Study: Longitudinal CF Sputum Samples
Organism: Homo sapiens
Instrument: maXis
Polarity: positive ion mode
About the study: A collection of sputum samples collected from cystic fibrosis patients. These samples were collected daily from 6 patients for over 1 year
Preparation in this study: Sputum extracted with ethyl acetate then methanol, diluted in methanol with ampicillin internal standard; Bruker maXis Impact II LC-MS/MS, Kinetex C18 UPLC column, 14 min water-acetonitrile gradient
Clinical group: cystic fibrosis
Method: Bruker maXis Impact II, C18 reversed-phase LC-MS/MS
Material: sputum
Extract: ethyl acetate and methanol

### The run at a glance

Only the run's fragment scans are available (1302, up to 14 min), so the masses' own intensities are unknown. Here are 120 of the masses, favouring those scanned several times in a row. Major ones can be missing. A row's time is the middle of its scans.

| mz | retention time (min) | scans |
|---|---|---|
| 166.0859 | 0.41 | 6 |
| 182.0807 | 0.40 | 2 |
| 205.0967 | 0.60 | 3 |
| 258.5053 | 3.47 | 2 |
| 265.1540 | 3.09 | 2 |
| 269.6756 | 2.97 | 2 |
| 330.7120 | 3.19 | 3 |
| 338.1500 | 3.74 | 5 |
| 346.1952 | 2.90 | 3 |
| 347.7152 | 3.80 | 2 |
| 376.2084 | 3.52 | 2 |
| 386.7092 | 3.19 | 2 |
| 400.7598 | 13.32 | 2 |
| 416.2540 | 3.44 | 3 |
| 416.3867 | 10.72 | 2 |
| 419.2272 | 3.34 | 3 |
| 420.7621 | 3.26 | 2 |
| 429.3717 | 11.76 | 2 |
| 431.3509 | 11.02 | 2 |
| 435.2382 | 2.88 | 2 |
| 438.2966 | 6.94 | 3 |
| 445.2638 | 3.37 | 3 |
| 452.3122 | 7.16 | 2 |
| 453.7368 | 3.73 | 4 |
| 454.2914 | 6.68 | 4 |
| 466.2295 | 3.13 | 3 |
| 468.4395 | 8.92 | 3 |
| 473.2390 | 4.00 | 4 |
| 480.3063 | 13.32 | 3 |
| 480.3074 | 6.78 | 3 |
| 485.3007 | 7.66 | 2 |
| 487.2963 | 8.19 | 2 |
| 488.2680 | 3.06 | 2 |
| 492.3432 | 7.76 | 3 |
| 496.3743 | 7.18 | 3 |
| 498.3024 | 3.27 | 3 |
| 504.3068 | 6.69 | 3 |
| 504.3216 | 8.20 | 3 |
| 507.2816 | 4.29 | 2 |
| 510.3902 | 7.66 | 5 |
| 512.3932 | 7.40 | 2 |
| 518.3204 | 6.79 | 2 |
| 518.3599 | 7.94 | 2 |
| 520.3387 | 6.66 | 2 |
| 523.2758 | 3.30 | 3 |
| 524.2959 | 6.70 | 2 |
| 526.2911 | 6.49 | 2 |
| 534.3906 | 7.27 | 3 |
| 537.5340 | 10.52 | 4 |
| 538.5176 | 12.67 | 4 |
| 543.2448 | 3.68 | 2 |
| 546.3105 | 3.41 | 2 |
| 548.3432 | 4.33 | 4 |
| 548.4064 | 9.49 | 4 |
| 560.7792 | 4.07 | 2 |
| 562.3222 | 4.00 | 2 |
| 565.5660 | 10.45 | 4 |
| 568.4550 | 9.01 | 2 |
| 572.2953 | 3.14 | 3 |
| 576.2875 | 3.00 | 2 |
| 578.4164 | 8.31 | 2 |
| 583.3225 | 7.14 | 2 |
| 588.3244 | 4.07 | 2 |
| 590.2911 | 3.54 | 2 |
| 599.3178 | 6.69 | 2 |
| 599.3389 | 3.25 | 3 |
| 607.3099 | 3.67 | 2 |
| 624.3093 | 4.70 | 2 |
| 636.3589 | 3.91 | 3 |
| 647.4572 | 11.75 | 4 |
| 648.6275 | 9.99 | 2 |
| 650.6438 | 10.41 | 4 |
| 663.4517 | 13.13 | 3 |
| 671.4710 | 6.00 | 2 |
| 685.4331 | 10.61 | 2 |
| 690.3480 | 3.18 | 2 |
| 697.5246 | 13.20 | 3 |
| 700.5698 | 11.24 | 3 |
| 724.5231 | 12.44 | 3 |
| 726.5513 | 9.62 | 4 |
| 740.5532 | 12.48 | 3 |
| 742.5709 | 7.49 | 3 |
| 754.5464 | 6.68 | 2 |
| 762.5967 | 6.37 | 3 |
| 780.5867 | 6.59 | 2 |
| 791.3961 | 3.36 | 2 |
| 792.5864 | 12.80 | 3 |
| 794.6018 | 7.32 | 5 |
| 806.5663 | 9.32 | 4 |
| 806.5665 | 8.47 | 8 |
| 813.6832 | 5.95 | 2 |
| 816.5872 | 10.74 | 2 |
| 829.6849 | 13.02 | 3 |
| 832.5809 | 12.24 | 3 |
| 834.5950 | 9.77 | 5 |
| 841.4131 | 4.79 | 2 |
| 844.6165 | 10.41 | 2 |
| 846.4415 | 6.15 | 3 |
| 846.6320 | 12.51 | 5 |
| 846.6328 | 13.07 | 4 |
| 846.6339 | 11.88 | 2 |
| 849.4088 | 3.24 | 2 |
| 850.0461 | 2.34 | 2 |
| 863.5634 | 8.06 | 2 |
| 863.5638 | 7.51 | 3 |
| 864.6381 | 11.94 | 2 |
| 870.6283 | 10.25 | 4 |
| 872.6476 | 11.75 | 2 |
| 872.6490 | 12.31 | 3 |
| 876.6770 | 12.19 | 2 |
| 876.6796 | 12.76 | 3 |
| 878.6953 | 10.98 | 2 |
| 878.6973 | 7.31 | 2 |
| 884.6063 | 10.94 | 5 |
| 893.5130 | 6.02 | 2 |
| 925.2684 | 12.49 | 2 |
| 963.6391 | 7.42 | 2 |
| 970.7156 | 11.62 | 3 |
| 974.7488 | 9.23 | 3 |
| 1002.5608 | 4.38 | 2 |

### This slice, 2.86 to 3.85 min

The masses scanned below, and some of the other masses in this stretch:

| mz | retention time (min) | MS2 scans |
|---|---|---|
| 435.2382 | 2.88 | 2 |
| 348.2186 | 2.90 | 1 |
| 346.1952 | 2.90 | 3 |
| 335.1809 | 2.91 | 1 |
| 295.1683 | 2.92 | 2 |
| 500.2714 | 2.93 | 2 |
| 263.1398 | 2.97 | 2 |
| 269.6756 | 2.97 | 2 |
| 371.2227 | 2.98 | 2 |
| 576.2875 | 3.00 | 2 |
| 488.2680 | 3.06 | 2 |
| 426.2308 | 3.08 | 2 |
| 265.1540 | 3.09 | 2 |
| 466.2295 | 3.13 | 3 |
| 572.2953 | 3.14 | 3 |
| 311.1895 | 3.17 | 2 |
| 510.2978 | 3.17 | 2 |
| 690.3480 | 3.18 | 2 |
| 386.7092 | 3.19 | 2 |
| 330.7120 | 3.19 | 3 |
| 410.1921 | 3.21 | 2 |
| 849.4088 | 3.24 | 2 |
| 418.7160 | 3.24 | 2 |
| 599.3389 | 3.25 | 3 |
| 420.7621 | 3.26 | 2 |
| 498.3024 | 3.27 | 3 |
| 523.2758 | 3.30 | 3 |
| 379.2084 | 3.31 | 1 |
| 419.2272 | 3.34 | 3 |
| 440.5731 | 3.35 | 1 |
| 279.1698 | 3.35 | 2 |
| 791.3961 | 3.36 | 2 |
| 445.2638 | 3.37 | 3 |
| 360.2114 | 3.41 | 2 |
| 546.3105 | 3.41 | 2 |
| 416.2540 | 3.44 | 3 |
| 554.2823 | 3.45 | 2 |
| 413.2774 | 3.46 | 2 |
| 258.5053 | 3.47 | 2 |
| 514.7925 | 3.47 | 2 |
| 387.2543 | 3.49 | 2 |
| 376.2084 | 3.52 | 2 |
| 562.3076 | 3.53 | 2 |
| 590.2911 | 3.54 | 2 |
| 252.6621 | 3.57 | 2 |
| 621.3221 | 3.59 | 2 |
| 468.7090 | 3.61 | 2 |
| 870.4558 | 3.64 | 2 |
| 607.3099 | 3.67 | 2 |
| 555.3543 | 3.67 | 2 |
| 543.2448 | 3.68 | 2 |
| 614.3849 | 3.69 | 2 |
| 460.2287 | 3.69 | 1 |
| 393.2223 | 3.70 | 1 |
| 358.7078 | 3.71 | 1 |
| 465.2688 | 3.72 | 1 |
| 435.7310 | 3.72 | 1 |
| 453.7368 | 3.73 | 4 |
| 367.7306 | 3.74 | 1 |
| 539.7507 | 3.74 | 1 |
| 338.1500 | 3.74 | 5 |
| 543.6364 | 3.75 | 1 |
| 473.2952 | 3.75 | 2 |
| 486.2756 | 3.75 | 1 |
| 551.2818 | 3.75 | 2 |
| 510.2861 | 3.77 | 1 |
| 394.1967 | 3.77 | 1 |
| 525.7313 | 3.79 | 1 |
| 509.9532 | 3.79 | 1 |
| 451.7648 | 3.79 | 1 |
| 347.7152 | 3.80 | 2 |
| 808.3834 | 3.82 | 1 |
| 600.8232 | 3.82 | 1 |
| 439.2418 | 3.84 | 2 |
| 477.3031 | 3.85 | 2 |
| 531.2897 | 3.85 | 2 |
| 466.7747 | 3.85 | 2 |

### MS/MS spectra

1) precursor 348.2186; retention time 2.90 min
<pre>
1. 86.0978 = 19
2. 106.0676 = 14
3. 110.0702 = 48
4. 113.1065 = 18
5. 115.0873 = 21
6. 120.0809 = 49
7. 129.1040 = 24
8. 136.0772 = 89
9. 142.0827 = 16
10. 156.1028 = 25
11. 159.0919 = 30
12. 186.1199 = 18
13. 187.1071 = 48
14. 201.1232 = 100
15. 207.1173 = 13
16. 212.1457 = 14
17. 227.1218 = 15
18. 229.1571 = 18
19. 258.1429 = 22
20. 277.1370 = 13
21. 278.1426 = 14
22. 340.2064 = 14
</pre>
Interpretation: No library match. No formula scored well. Small ions: 159.0919 C10H11N2+, 120.0809 C8H10N+, 113.1065 C6H13N2+.

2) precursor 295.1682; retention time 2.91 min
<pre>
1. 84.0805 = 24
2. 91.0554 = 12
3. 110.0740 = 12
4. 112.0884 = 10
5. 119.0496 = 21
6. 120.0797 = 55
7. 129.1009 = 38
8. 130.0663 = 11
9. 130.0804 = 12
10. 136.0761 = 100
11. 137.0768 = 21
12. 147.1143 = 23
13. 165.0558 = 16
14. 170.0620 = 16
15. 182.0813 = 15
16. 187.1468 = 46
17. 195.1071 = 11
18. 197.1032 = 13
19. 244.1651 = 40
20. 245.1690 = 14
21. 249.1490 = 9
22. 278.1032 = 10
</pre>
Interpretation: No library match. No formula scored well. Small ions: 84.0805 C5H10N+.

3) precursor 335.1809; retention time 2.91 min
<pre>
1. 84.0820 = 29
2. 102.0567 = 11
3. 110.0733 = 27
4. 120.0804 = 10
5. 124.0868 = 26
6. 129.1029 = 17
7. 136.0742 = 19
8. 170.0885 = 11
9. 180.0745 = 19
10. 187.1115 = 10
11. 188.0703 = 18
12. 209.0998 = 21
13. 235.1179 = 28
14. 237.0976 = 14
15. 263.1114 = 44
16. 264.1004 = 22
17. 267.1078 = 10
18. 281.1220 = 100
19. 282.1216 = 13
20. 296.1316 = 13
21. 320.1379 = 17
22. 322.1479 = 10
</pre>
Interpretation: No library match. No formula scored well. Small ions: 124.0868 C6H10N3+, 120.0804 C8H10N+.

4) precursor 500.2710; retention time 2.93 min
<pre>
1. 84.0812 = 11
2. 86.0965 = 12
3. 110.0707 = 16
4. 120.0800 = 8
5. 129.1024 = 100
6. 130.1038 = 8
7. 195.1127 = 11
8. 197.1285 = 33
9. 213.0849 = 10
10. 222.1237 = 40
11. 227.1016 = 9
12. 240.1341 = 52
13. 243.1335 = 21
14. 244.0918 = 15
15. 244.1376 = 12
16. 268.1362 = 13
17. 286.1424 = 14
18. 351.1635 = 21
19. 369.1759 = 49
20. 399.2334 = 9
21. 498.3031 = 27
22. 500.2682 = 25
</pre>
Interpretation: Tentative composition C22H38N5O8+.
Peak formulas, by exact mass:
84.0812 = C5H10N+
86.0965 = C5H12N+
110.0707 = C5H8N3+
120.0800 = C8H10N+
129.1024 = C6H13N2O+
195.1127 = C10H15N2O2+
197.1285 = C10H17N2O2+
222.1237 = C11H16N3O2+
227.1016 = C10H15N2O4+
240.1341 = C11H18N3O3+
243.1335 = C11H19N2O4+
244.0918 = C9H14N3O5+
369.1759 = C16H25N4O6+
500.2682 = C22H38N5O8+ precursor

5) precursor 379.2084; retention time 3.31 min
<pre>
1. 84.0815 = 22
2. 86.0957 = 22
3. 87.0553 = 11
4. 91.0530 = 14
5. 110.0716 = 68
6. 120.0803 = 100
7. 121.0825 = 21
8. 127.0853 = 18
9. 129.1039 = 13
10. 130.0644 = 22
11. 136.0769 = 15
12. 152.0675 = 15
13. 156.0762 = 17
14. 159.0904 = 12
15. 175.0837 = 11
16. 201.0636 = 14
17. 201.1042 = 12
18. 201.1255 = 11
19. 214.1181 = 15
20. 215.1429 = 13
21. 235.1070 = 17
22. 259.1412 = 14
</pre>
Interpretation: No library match. No formula scored well. Small ions: 156.0762 C6H10N3O2+, 130.0644 C9H8N+, 120.0803 C8H10N+, 87.0553 C3H7N2O+, 86.0957 C5H12N+.

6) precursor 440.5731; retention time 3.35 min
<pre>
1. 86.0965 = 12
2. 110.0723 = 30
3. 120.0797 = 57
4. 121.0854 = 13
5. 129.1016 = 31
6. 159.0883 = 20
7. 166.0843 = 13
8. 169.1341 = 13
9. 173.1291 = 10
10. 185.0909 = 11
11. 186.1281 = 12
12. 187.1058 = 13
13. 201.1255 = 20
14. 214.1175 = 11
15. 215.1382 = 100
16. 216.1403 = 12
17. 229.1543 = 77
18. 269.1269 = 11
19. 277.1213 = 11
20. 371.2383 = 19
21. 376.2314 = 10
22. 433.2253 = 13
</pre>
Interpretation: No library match. No formula scored well. Small ions: 129.1016 C6H13N2O+, 86.0965 C5H12N+.

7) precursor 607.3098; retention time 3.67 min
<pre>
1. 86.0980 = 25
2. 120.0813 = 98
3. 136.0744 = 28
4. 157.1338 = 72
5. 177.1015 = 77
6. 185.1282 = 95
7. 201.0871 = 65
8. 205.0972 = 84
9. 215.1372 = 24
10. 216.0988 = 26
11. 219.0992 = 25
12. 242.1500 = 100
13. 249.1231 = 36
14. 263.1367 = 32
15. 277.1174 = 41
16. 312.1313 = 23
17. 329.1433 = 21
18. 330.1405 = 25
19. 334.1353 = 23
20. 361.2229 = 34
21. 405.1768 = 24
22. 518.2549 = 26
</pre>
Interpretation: Likely formula C28H42N6O9 ([M+H]+, ion C28H43N6O9+).
Peak formulas, by exact mass:
120.0813 = C8H10N+
157.1338 = C8H17N2O+
177.1015 = C10H13N2O+
185.1282 = C9H17N2O2+
205.0972 = C11H13N2O2+
242.1500 = C11H20N3O3+
249.1231 = C13H17N2O3+
263.1367 = C12H17N5O2+•
277.1174 = C14H17N2O4+
329.1433 = C13H21N4O6+
330.1405 = C12H20N5O6+
334.1353 = C11H20N5O7+
361.2229 = C19H29N4O3+
405.1768 = C19H25N4O6+
Possible structures for C28H42N6O9 [M+H]+ (probability):
CC(C)CC(NC(=O)C(C)N)C(=O)NCC(=O)NC(Cc1ccccc1)C(=O)NC(CCC(=O)O)C(=O)NC(C)C(=O)O (in silico) (0.11)
not listed (0.89)

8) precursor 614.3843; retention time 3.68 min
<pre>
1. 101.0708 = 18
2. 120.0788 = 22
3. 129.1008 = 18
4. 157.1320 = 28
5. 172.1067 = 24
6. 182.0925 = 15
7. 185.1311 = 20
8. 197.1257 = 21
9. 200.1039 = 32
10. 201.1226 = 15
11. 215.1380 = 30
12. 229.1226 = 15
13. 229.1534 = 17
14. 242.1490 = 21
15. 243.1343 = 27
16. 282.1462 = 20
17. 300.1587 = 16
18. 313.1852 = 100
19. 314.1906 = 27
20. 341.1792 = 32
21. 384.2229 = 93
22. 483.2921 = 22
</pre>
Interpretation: Tentatively CCC(C)C(NC(=O)C(NC(=O)C(C)NC(=O)C(C)N)C(C)C)C(=O)NC(CCC(N)=O)C(=O)NC(CC(C)C)C(=O)O or a related isomer (C28H51N7O8, [M+H]+). Likely class: Carboxylic acids and derivatives.
Peak formulas, by exact mass:
101.0708 = C4H9N2O+
172.1067 = C7H14N3O2+
182.0925 = C8H12N3O2+
185.1311 = C14H17+
197.1257 = C8H15N5O+•
201.1226 = C9H17N2O3+
215.1380 = C10H19N2O3+
229.1226 = C15H17O2+
229.1534 = C11H21N2O3+
242.1490 = C11H20N3O3+
243.1343 = C12H15N6+
282.1462 = C14H16N7+
300.1587 = C18H22NO3+
384.2229 = C17H30N5O5+

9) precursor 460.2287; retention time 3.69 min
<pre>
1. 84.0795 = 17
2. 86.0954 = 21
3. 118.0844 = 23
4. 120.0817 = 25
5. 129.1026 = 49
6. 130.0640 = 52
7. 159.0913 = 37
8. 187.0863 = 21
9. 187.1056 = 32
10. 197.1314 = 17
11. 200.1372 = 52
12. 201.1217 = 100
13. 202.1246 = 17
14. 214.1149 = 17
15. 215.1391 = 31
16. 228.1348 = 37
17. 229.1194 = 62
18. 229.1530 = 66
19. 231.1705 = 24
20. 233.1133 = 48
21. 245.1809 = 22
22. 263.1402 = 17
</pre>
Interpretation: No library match. No formula scored well. Small ions: 159.0913 C10H11N2+.

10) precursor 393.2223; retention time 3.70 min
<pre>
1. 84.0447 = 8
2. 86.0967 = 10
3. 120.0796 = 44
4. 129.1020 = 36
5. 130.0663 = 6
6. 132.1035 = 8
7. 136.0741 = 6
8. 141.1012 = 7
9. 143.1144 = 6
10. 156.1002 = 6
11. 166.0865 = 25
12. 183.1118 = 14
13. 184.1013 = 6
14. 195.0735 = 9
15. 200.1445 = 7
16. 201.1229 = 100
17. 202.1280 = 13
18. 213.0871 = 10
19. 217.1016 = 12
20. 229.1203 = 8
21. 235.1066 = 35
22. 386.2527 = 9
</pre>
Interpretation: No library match. No formula scored well. Small ions: 129.1020 C6H13N2O+, 86.0967 C5H12N+, 84.0447 C4H6NO+.

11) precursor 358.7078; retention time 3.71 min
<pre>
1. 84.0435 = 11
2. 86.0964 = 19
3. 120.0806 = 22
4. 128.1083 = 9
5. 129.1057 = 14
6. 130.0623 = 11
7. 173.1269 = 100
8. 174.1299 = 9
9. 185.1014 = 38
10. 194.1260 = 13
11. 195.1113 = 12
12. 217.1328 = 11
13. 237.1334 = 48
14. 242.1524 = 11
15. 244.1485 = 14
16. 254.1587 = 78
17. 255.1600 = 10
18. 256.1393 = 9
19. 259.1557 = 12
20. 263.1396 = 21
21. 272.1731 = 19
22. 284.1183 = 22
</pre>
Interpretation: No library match. No formula scored well. Small ions: 120.0806 C8H10N+, 86.0964 C5H12N+, 84.0435 C4H6NO+.

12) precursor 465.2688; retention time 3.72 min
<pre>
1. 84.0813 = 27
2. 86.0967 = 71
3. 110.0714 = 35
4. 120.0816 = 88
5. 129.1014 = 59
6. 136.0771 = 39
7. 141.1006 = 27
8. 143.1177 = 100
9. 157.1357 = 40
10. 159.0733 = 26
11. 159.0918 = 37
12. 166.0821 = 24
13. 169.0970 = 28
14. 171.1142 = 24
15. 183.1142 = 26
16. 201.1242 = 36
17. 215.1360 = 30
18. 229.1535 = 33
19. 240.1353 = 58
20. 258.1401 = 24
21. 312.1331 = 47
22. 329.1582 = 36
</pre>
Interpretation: Tentative composition C23H37N4O6+.
Peak formulas, by exact mass:
84.0813 = C5H10N+
86.0967 = C5H12N+
110.0714 = C5H8N3+
129.1014 = C6H13N2O+
143.1177 = C7H15N2O+
159.0918 = C10H11N2+
166.0821 = C4H12N3O4+
169.0970 = C8H13N2O2+
229.1535 = C11H21N2O3+
258.1401 = C20H18+•
329.1582 = C14H23N3O6+•

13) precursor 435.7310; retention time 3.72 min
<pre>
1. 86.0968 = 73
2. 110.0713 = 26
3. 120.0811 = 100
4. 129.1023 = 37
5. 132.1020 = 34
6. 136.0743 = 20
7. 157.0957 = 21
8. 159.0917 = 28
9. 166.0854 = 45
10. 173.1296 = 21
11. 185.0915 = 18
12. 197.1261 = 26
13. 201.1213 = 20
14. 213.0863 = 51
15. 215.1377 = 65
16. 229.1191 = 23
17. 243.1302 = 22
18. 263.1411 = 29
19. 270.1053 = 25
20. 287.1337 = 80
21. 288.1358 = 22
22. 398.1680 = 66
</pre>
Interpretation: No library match. No formula scored well. Small ions: 159.0917 C10H11N2+, 132.1020 C6H14NO2+, 129.1023 C6H13N2O+, 120.0811 C8H10N+, 110.0713 C5H8N3+, 86.0968 C5H12N+.

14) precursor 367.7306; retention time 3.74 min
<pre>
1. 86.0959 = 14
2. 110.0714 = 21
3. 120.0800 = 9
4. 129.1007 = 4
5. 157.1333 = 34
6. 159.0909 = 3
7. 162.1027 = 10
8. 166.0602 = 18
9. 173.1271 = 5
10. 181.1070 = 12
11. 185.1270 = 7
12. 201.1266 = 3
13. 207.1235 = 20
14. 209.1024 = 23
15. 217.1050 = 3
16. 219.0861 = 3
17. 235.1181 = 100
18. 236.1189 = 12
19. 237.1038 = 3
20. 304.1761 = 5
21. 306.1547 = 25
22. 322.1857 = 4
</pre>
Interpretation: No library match. No formula scored well. Small ions: 157.1333 C8H17N2O+, 120.0800 C8H10N+, 86.0959 C5H12N+.

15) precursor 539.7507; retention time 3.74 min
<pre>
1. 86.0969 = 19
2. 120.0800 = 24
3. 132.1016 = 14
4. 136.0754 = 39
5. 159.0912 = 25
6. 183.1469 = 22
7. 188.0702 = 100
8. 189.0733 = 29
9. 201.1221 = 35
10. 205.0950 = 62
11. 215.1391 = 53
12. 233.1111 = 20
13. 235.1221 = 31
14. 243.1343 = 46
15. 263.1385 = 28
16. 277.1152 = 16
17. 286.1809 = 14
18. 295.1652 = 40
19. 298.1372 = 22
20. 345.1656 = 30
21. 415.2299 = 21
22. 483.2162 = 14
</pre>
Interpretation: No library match. No formula scored well. Small ions: 159.0912 C10H11N2+, 136.0754 C8H10NO+, 132.1016 C6H14NO2+, 120.0800 C8H10N+.

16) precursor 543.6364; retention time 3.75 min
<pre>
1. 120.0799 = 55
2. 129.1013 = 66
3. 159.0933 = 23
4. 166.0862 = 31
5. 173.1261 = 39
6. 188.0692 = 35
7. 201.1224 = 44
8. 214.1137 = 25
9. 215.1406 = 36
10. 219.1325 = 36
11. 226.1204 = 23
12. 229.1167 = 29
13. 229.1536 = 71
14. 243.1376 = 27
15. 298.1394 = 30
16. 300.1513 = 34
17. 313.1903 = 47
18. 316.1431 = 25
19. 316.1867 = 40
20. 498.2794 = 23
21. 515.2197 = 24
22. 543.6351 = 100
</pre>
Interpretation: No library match. No formula scored well. Small ions: 166.0862 C9H12NO2+, 120.0799 C8H10N+.

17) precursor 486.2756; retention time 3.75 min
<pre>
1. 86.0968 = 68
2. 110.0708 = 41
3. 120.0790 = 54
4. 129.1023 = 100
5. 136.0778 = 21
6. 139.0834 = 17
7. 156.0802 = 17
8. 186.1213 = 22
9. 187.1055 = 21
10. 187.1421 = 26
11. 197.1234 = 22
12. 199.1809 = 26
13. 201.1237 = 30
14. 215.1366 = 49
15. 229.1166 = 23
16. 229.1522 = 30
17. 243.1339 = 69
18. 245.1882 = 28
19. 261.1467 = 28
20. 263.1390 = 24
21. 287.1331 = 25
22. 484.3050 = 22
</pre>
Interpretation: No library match. No formula scored well. Small ions: 156.0802 C11H10N+, 129.1023 C6H13N2O+, 110.0708 C5H8N3+, 86.0968 C5H12N+.

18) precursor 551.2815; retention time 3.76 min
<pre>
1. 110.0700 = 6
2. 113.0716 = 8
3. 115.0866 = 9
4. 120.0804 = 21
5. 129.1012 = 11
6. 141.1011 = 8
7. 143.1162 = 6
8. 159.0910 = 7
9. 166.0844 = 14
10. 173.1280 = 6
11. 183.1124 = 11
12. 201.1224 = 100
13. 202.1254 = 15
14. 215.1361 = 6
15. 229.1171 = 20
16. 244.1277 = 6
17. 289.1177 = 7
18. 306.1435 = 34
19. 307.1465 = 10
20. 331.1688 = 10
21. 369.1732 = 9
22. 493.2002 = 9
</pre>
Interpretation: Likely formula C25H38N6O8 ([M+H]+, ion C25H39N6O8+).
Peak formulas, by exact mass:
110.0700 = C5H8N3+
113.0716 = C5H9N2O+
115.0866 = C5H11N2O+
120.0804 = C8H10N+
129.1012 = C6H13N2O+
141.1011 = C7H13N2O+
159.0910 = C10H11N2+
166.0844 = C7H10N4O+•
173.1280 = C8H17N2O2+
183.1124 = C9H15N2O2+
201.1224 = C9H17N2O3+
229.1171 = C10H17N2O4+
244.1277 = C10H18N3O4+
306.1435 = C15H20N3O4+
369.1732 = C11H25N6O8+

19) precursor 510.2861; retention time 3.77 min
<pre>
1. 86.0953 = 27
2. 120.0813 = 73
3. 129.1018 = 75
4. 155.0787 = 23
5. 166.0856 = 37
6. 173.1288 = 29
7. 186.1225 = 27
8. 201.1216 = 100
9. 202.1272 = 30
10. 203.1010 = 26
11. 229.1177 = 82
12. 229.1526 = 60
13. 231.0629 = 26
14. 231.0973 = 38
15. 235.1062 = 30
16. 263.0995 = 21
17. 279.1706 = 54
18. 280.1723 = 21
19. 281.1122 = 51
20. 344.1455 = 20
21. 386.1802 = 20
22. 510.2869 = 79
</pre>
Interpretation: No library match. No formula scored well. Small ions: 129.1018 C6H13N2O+.

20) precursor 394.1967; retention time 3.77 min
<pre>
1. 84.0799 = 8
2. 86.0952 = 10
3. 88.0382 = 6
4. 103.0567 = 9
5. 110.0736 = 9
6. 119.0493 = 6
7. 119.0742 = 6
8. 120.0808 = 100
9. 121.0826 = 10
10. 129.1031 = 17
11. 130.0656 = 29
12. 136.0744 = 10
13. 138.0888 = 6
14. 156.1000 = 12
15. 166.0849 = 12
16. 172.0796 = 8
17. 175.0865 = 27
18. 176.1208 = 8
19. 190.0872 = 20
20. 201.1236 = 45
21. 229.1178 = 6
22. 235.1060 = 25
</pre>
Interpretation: Likely formula C19H27N3O6 ([M+H]+, ion C19H28N3O6+). A better scan would help confirm this.
Peak formulas, by exact mass:
84.0799 = C5H10N+
86.0952 = C5H12N+
88.0382 = C3H6NO2+
119.0493 = C8H7O+
120.0808 = C8H10N+
130.0656 = C9H8N+
136.0744 = C8H10NO+
166.0849 = C9H12NO2+
175.0865 = C10H11N2O+
201.1236 = C9H17N2O3+
229.1178 = C10H17N2O4+
Possible structures for C19H27N3O6 [M+H]+ (probability):
Asp-Leu-Phe, CC(C)CC(NC(=O)C(N)CC(=O)O)C(=O)NC(Cc1ccccc1)C(=O)O (0.11)
Asp-Ile-Phe, CCC(C)C(NC(=O)C(N)CC(=O)O)C(=O)NC(Cc1ccccc1)C(=O)O (0.05)
Glu-Val-Phe, CC(C)C(NC(=O)C(N)CCC(=O)O)C(=O)NC(Cc1ccccc1)C(=O)O (0.03)
not listed (0.81)

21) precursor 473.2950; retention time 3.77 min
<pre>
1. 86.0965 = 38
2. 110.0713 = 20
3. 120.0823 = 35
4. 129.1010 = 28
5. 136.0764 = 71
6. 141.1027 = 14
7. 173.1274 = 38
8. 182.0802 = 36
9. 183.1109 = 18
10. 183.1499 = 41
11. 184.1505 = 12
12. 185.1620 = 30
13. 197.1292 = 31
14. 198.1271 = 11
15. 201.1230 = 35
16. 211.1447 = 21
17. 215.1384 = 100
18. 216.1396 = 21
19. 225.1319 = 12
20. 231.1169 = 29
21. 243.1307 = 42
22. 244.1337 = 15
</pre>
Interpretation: Ion formula C22H41N4O7+; adduct and structure open. A better scan would help confirm this.

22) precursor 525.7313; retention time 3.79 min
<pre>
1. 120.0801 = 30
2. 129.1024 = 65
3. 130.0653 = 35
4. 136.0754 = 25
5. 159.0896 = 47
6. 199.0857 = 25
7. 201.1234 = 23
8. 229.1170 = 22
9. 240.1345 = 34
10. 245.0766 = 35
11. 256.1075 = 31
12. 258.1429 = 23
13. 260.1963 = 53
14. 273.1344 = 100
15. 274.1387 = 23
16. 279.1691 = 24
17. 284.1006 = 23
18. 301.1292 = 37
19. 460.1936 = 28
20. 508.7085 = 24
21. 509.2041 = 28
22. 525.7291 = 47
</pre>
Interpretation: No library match. No formula scored well. Small ions: 136.0754 C8H10NO+, 130.0653 C9H8N+, 129.1024 C6H13N2O+, 120.0801 C8H10N+.

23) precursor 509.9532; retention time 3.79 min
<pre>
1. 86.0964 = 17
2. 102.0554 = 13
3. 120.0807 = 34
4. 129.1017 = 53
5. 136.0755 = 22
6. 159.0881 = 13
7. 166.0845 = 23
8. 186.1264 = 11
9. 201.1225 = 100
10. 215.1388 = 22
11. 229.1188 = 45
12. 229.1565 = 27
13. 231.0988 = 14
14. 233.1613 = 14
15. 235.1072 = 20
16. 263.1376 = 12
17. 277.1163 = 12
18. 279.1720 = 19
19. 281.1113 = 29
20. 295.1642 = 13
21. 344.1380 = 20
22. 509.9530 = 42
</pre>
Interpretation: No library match. No formula scored well. Small ions: 136.0755 C8H10NO+, 129.1017 C6H13N2O+, 120.0807 C8H10N+, 86.0964 C5H12N+.

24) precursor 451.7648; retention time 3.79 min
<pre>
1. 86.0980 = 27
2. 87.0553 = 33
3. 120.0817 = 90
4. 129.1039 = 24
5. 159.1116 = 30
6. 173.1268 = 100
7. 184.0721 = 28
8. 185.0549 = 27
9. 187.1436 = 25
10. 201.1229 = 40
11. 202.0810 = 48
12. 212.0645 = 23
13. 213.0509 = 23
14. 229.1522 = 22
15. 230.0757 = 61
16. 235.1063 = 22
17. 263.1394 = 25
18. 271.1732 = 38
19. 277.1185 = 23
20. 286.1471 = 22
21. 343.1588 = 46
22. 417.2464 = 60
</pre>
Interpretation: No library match. No formula scored well. Small ions: 87.0553 C3H7N2O+.

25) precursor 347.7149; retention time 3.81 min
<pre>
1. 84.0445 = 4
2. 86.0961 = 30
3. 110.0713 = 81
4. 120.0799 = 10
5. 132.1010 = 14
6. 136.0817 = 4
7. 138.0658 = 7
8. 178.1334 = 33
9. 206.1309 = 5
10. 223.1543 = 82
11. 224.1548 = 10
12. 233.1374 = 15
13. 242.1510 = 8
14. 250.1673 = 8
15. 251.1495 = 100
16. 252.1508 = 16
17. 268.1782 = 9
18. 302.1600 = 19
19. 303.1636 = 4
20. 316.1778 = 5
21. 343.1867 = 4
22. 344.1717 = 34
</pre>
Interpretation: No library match. No formula scored well. Small ions: 138.0658 C6H8N3O+, 120.0799 C8H10N+, 86.0961 C5H12N+.

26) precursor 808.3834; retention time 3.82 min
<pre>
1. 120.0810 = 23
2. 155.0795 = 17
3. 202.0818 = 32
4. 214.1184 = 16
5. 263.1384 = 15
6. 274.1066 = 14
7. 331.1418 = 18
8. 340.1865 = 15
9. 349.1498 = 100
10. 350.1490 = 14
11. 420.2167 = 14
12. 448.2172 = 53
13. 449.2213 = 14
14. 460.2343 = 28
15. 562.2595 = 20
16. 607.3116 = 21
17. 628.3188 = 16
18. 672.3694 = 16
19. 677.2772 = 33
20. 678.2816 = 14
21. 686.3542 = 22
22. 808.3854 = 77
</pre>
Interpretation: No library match. No formula scored well. Precursor loses C6H12O6 to 628.3188. Small ions: 120.0810 C8H10N+.

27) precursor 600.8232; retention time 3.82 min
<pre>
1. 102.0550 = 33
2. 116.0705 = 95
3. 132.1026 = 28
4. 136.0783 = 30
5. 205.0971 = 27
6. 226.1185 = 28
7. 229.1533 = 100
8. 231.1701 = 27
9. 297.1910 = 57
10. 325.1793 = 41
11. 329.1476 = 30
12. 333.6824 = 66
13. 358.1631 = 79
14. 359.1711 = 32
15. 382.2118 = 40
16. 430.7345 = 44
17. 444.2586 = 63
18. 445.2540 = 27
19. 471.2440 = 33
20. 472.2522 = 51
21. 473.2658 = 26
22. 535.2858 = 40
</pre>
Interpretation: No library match. No formula scored well. Small ions: 116.0705 C5H10NO2+, 102.0550 C4H8NO2+.

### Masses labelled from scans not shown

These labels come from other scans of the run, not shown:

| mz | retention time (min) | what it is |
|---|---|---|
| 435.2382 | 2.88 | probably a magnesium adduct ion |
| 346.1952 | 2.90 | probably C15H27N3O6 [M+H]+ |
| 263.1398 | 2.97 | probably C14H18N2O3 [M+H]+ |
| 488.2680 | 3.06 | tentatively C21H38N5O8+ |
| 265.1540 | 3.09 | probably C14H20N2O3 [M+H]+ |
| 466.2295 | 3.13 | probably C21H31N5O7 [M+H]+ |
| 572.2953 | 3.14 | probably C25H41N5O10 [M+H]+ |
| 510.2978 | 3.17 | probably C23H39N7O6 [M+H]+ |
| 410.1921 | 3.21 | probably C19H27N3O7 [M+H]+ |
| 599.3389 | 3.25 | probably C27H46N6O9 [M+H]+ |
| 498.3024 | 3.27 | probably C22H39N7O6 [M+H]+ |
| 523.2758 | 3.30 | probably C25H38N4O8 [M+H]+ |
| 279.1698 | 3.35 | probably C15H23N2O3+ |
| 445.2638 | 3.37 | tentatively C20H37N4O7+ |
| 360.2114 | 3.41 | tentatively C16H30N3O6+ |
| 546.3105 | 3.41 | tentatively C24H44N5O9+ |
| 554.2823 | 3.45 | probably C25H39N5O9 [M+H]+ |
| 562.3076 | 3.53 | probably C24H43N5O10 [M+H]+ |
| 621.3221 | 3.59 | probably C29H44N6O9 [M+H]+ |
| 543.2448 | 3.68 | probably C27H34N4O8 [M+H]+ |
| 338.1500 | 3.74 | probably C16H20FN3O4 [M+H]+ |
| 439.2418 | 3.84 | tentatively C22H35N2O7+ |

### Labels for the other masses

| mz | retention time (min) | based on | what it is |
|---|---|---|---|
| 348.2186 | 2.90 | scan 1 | no label |
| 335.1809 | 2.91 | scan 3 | no label |
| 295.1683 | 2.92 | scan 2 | no label |
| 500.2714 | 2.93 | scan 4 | tentatively C22H38N5O8+ |
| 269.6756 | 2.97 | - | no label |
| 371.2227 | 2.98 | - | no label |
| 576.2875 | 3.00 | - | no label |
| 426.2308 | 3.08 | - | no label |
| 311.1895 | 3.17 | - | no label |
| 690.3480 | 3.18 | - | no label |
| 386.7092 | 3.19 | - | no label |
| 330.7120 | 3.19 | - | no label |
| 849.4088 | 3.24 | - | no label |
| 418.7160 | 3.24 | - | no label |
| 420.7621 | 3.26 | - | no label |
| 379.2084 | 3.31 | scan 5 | no label |
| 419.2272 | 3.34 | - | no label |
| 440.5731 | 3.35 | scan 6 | no label |
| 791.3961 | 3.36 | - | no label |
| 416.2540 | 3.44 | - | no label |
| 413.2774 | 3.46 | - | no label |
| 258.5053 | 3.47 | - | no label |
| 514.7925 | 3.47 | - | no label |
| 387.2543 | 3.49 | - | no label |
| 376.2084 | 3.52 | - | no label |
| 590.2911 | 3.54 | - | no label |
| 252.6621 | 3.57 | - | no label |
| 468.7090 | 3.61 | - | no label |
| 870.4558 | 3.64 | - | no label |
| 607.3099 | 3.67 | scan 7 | probably C28H42N6O9 [M+H]+ |
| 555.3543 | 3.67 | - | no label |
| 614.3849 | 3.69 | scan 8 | tentatively CCC(C)C(NC(=O)C(NC(=O)C(C)NC(=O)C(C)N)C(C)C)C(=O)NC(CCC(N)=O)C(=O)NC(CC(C)C)C(=O)O or an isomer, C28H51N7O8 [M+H]+ |
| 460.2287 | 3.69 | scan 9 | no label |
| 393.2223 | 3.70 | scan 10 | no label |
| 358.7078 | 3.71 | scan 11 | no label |
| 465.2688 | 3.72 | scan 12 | tentatively C23H37N4O6+ |
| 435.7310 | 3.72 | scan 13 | no label |
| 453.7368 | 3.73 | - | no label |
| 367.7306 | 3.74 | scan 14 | no label |
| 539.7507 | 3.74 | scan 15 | no label |
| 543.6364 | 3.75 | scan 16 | no label |
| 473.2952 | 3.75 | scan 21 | probably C22H41N4O7+ |
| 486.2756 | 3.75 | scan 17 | no label |
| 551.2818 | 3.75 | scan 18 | probably C25H38N6O8 [M+H]+ |
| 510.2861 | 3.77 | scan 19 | no label |
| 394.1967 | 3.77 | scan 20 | probably C19H27N3O6 [M+H]+ |
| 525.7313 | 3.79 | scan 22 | no label |
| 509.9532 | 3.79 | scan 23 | no label |
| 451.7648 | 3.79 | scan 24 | no label |
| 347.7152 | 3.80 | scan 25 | no label |
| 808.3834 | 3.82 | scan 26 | no label |
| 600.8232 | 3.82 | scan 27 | no label |
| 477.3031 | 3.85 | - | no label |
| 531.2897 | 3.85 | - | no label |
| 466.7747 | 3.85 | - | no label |